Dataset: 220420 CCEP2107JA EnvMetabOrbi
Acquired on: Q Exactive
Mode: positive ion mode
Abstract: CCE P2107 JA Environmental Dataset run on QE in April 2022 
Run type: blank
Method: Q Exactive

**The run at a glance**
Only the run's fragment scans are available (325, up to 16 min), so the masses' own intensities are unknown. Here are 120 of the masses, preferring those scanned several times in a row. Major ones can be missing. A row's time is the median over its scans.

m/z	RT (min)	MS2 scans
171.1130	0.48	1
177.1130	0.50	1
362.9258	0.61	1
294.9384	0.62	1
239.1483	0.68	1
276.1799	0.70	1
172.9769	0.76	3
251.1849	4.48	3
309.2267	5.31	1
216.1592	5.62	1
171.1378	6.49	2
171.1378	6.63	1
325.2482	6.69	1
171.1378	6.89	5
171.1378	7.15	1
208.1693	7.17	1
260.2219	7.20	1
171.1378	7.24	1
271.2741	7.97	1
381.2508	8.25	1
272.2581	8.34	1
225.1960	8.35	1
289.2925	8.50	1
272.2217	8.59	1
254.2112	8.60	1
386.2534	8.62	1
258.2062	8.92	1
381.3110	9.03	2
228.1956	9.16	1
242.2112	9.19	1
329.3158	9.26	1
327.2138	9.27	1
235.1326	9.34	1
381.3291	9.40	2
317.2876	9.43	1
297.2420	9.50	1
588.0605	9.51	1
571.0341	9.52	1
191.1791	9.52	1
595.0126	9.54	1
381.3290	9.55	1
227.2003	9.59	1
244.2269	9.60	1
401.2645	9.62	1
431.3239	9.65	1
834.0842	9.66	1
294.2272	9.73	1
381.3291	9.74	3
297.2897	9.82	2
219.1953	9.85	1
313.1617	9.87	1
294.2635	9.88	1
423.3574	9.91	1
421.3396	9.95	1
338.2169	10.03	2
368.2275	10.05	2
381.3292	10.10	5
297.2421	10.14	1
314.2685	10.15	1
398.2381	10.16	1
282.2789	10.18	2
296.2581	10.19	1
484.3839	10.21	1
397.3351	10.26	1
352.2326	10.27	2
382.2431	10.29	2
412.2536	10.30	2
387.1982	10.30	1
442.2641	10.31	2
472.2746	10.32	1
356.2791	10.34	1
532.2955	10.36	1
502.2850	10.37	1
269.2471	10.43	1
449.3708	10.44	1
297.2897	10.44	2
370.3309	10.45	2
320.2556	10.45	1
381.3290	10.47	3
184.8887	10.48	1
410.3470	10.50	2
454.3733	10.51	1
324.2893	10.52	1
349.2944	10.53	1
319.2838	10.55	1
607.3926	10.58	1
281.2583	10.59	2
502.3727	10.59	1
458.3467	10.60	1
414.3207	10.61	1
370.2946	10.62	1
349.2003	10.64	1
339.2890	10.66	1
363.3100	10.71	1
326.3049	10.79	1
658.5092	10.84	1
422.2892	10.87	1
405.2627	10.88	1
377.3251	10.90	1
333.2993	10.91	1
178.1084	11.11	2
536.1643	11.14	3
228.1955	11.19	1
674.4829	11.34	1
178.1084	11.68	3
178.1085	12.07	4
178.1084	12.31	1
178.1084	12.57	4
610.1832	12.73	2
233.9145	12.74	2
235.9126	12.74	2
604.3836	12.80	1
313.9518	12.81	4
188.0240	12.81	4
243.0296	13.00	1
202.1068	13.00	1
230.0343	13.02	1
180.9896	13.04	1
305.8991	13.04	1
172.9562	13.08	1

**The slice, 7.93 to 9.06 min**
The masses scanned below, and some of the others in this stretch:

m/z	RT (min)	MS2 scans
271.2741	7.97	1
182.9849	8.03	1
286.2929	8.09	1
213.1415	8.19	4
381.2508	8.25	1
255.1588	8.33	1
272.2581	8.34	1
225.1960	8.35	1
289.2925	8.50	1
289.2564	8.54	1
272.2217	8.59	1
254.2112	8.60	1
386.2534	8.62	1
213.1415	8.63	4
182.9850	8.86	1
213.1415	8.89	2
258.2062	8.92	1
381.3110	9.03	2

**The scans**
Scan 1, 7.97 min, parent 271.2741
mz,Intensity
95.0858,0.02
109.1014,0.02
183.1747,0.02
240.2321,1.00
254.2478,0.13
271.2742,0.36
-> [M+H]+ of C16H34N2O; a weak lead is N-[3-(methylamino)propyl]dodecanamide, CCCCCCCCCCCC(=O)NCCCNC or something close to it. Confidence 0.67.
Peak assignments: 271.2742 = C16H35N2O+ (precursor); 254.2478 = C16H32NO+ (NH3 lost); 240.2321 = C15H30NO+ (CH5N lost)

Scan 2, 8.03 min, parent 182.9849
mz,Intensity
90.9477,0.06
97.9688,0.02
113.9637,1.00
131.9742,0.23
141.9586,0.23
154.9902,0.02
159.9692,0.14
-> Likely inorganic or metal-containing ion. Confidence 0.80.

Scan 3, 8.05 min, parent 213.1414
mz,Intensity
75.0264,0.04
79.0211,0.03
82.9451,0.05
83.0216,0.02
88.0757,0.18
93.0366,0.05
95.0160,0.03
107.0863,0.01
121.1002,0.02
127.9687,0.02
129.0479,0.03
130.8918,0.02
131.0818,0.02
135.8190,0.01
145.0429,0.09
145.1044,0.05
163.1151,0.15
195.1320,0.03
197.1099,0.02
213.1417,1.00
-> Mass differences fit H2O to 195.1320.

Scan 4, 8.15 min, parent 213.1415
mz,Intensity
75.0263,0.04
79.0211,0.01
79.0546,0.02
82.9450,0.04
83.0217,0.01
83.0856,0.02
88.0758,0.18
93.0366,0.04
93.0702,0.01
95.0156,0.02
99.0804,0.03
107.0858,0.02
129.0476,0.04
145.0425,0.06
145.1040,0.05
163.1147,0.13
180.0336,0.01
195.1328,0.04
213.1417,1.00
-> Low-mass fragments fit 107.0858 C8H11+, 93.0702 C7H9+, 83.0856 C6H11+, 79.0546 C6H7+.

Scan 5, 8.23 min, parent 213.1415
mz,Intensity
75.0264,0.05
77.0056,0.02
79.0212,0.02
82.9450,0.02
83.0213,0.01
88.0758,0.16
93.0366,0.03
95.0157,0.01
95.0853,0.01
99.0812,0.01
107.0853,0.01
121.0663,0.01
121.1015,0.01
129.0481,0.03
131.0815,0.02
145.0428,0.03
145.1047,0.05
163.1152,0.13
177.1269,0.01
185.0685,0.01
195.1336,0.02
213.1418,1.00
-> Low-mass fragments fit 121.1015 C9H13+, 107.0853 C8H11+, 95.0853 C7H11+.

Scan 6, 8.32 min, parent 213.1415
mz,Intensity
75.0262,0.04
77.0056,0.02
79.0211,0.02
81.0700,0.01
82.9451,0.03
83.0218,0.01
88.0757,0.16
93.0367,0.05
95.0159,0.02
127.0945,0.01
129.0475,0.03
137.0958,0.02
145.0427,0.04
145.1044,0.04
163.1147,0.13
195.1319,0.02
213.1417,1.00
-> Mass differences fit H2O to 195.1319. Low-mass fragments fit 81.0700 C6H9+.

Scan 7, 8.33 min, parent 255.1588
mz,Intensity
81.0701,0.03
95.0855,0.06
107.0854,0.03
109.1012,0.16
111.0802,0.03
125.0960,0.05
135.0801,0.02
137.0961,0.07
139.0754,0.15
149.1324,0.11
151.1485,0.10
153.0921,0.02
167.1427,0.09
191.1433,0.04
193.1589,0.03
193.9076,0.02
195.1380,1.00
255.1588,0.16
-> Ion C14H23O4+, likely [M+H]+ of C14H22O4; structure open. Confidence 0.90.
Peak assignments: 255.1588 = C14H23O4+ (precursor); 195.1380 = C12H19O2+ (C2H4O2 lost); 167.1427 = C11H19O+ (C3H4O3 lost); 151.1485 = C11H19+; 149.1324 = C11H17+; 139.0754 = C8H11O2+; 137.0961 = C9H13O+; 125.0960 = C8H13O+; 109.1012 = C8H13+; 95.0855 = C7H11+

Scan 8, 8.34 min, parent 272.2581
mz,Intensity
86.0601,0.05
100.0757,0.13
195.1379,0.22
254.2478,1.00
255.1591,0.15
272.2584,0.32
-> Ion C16H34NO2+, likely [M+H]+ of C16H33NO2; structure open. Confidence 0.78.
Peak assignments: 272.2584 = C16H34NO2+ (precursor); 254.2478 = C16H32NO+ (H2O lost); 100.0757 = C5H10NO+; 86.0601 = C4H8NO+
Ranked candidates for C16H33NO2 [M+H]+: CCCCCCCCCCCCN1CCOC(O)C1 (in silico) (11%); other (89%)

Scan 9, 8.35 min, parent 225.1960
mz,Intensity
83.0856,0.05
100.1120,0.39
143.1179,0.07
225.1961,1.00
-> Dicyclohexylurea, O=C(NC1CCCCC1)NC1CCCCC1; C13H24N2O, [M+H]+. No standard was run. Confidence 0.98.
Peak assignments: 225.1961 = C13H25N2O+ (precursor); 143.1179 = C7H15N2O+ from *NC(=O)NC1CCCCC1; 100.1120 = C6H14N+ from *NC1CCCCC1; 83.0856 = C6H11+ from *C1CCCCC1
Ranked candidates for C13H24N2O [M+H]+: Dicyclohexylurea, O=C(NC1CCCCC1)NC1CCCCC1 (98%); other (2%)

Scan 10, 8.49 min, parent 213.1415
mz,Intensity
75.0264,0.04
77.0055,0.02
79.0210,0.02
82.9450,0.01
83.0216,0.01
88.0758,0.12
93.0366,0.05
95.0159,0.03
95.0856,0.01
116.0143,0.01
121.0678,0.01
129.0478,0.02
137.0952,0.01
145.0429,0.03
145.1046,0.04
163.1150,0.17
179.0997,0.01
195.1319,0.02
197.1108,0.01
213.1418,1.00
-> Mass differences fit H2O to 195.1319. Low-mass fragments fit 95.0856 C7H11+.

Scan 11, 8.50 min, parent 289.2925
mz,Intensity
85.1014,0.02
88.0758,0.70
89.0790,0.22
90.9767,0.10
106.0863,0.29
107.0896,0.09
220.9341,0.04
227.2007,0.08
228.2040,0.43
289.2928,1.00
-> Low-mass fragments fit 88.0758 C4H10NO+.

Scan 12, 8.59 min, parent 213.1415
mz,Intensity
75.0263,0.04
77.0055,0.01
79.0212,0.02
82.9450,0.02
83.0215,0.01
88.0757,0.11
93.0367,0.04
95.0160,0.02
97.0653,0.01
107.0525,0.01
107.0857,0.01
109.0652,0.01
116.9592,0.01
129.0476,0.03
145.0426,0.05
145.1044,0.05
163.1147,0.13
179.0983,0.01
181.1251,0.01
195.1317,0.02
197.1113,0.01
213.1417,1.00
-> Mass differences fit H2O to 195.1317. Low-mass fragments fit 107.0857 C8H11+.

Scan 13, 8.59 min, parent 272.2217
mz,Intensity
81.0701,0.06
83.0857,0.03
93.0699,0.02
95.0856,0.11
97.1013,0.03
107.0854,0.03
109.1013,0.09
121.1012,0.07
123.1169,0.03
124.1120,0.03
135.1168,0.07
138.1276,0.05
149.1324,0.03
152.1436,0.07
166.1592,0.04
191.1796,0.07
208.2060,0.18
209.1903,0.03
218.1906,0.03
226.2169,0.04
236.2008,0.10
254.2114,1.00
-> Ion C15H30NO3+, likely [M+H]+ of C15H29NO3; structure open. Confidence 0.98.
Peak assignments: 254.2114 = C15H28NO2+ (H2O lost); 236.2008 = C15H26NO+ (2 H2O lost); 208.2060 = C14H26N+ (CH2O2 + H2O lost); 191.1796 = C14H23+; 166.1592 = C11H20N+; 152.1436 = C10H18N+; 138.1276 = C9H16N+; 135.1168 = C10H15+; 121.1012 = C9H13+; 109.1013 = C8H13+; 95.0856 = C7H11+; 81.0701 = C6H9+
Ranked candidates for C15H29NO3 [M+H]+: 15-amino-15-oxopentadecanoic acid, NC(=O)CCCCCCCCCCCCCC(=O)O (in silico) (16%); other (84%)

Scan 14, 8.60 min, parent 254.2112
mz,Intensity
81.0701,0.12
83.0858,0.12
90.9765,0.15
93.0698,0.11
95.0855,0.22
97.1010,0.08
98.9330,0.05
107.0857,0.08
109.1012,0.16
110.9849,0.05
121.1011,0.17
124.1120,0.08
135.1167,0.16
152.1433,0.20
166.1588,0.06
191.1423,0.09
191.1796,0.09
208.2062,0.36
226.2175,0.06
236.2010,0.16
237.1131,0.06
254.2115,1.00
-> Appears at about the same time as scan 13, and the two masses fit one molecule, C15H29NO3, as [M+H]+ there and [M+H-H2O]+ here. The ion is then C15H28NO2+.
Peak assignments: 254.2115 = C15H28NO2+ (precursor); 236.2010 = C15H26NO+ (H2O lost); 226.2175 = C14H28NO+ (CO lost); 208.2062 = C14H26N+ (CH2O2 lost); 191.1796 = C14H23+ (CH5NO2 lost); 191.1423 = C13H19O+; 166.1588 = C11H20N+ (C4H8O2 lost); 152.1433 = C10H18N+; 135.1167 = C10H15+; 124.1120 = C8H14N+; 121.1011 = C9H13+; 109.1012 = C8H13+; 107.0857 = C8H11+; 97.1010 = C7H13+; 95.0855 = C7H11+; 93.0698 = C7H9+; 83.0858 = C6H11+; 81.0701 = C6H9+

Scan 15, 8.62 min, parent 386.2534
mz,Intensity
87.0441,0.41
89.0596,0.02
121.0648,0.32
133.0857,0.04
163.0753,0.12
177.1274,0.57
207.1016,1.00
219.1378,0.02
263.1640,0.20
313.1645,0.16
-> Likely Cc1cc(CCC(=O)OCCOCCOCCO)cc(C(C)(C)C)c1O (C20H32O6, [M+NH4]+). Confidence 0.80.
Peak assignments: 313.1645 = C16H25O6+ from *c1cc(CCC(=O)OCCOCCOCCO)cc(C)c1O; 207.1016 = C12H15O3+; 177.1274 = C12H17O+ from *Cc1cc(C)c(O)c(C(C)(C)C)c1; 163.0753 = C10H11O2+; 121.0648 = C8H9O+; 87.0441 = C4H7O2+
Ranked candidates for C20H32O6 [M+NH4]+: Cc1cc(CCC(=O)OCCOCCOCCO)cc(C(C)(C)C)c1O (80%); other (20%)

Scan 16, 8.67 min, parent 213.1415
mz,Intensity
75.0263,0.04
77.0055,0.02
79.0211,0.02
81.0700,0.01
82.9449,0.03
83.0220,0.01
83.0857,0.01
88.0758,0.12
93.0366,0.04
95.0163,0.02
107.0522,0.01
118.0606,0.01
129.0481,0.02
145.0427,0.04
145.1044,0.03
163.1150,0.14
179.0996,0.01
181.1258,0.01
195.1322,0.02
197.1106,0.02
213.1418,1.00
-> Mass differences fit H2O to 195.1322. Low-mass fragments fit 83.0857 C6H11+, 81.0700 C6H9+.

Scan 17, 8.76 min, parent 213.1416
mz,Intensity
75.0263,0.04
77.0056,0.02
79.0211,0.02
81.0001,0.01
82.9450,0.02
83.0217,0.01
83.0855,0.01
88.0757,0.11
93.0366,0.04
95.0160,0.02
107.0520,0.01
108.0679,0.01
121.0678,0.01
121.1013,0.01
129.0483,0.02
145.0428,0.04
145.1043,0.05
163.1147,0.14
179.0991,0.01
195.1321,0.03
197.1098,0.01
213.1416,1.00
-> Mass differences fit H2O to 195.1321. Low-mass fragments fit 121.1013 C9H13+, 83.0855 C6H11+.

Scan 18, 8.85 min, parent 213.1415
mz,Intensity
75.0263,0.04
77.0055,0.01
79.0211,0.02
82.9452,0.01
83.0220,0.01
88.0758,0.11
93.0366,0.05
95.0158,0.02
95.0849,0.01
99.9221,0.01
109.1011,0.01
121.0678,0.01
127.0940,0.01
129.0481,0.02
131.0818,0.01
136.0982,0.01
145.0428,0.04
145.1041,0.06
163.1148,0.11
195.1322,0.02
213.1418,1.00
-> Mass differences fit H2O to 195.1322. Low-mass fragments fit 109.1011 C8H13+.

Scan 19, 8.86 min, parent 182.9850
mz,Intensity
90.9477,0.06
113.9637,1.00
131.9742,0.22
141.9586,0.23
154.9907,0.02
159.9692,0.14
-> Likely inorganic or metal-containing ion. Confidence 0.80.

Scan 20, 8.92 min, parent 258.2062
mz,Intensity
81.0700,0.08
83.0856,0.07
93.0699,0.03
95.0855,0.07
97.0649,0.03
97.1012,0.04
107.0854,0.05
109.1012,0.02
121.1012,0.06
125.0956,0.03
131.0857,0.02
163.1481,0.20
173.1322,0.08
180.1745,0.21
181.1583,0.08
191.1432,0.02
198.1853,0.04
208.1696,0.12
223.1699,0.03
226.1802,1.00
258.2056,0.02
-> Ion formula C14H28NO3+; adduct and structure open. Confidence 1.00. Likely class: Fatty Acyls.
Peak assignments: 258.2056 = C14H28NO3+ (precursor); 226.1802 = C13H24NO2+ (CH4O lost); 208.1696 = C13H22NO+; 198.1853 = C12H24NO+ (C2H4O2 lost); 181.1583 = C12H21O+ (C2H7NO2 lost); 180.1745 = C12H22N+ (C2H6O3 lost); 173.1322 = C13H17+; 163.1481 = C12H19+; 121.1012 = C9H13+; 107.0854 = C8H11+; 97.1012 = C7H13+; 95.0855 = C7H11+; 83.0856 = C6H11+; 81.0700 = C6H9+

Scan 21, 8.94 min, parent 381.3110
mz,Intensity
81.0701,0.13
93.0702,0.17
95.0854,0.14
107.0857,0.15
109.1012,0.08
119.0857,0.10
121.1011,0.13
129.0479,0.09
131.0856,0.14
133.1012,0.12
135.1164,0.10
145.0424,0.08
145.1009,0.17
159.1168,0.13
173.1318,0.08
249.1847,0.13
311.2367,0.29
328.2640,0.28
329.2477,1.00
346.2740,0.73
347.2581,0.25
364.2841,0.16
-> Best ion formula, uncertain: C22H41N2O3+. The call may need more than this one scan. Confidence 0.62.
Peak assignments: 364.2841 = C22H38NO3+ (NH3 lost); 346.2740 = C22H36NO2+ (H2O + NH3 lost); 328.2640 = C22H34NO+ (2 H2O + NH3 lost); 249.1847 = C16H25O2+; 173.1318 = C13H17+; 159.1168 = C12H15+; 145.1009 = C11H13+; 135.1164 = C10H15+; 133.1012 = C10H13+; 131.0856 = C10H11+; 121.1011 = C9H13+; 119.0857 = C9H11+; 109.1012 = C8H13+; 107.0857 = C8H11+; 95.0854 = C7H11+; 93.0702 = C7H9+; 81.0701 = C6H9+

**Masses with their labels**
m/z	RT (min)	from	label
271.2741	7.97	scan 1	tentatively N-[3-(methylamino)propyl]dodecanamide or an isomer, C16H34N2O [M+H]+, usually a lab contaminant
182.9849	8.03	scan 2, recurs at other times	probably an inorganic or metal-containing ion (perhaps background, or a peak's tail)
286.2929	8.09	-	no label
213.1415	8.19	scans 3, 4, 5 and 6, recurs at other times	no label (perhaps background, or a peak's tail)
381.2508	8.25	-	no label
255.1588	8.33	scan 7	probably C14H22O4 [M+H]+
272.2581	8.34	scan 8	probably C16H33NO2 [M+H]+
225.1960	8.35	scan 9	Dicyclohexylurea, C13H24N2O [M+H]+, usually a lab contaminant
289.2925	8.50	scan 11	no label
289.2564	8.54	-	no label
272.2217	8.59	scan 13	probably C15H29NO3 [M+H]+
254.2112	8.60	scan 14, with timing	probably [M+H-H2O]+ of the molecule that gives 272.2217 (C15H29NO3)
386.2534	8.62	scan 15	likely Cc1cc(CCC(=O)OCCOCCOCCO)cc(C(C)(C)C)c1O, C20H32O6 [M+NH4]+, usually a lab contaminant
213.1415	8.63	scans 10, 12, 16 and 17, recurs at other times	no label (perhaps background, or a peak's tail)
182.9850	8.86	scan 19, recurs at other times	probably an inorganic or metal-containing ion (perhaps background, or a peak's tail)
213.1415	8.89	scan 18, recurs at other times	no label (perhaps background, or a peak's tail)
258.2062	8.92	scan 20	C14H28NO3+
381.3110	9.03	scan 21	tentatively C22H41N2O3+

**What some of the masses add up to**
- At 8.59 min, 2 masses probably come from one molecule, C15H29NO3: 272.2217 [M+H]+ and 254.2112 [M+H-H2O]+.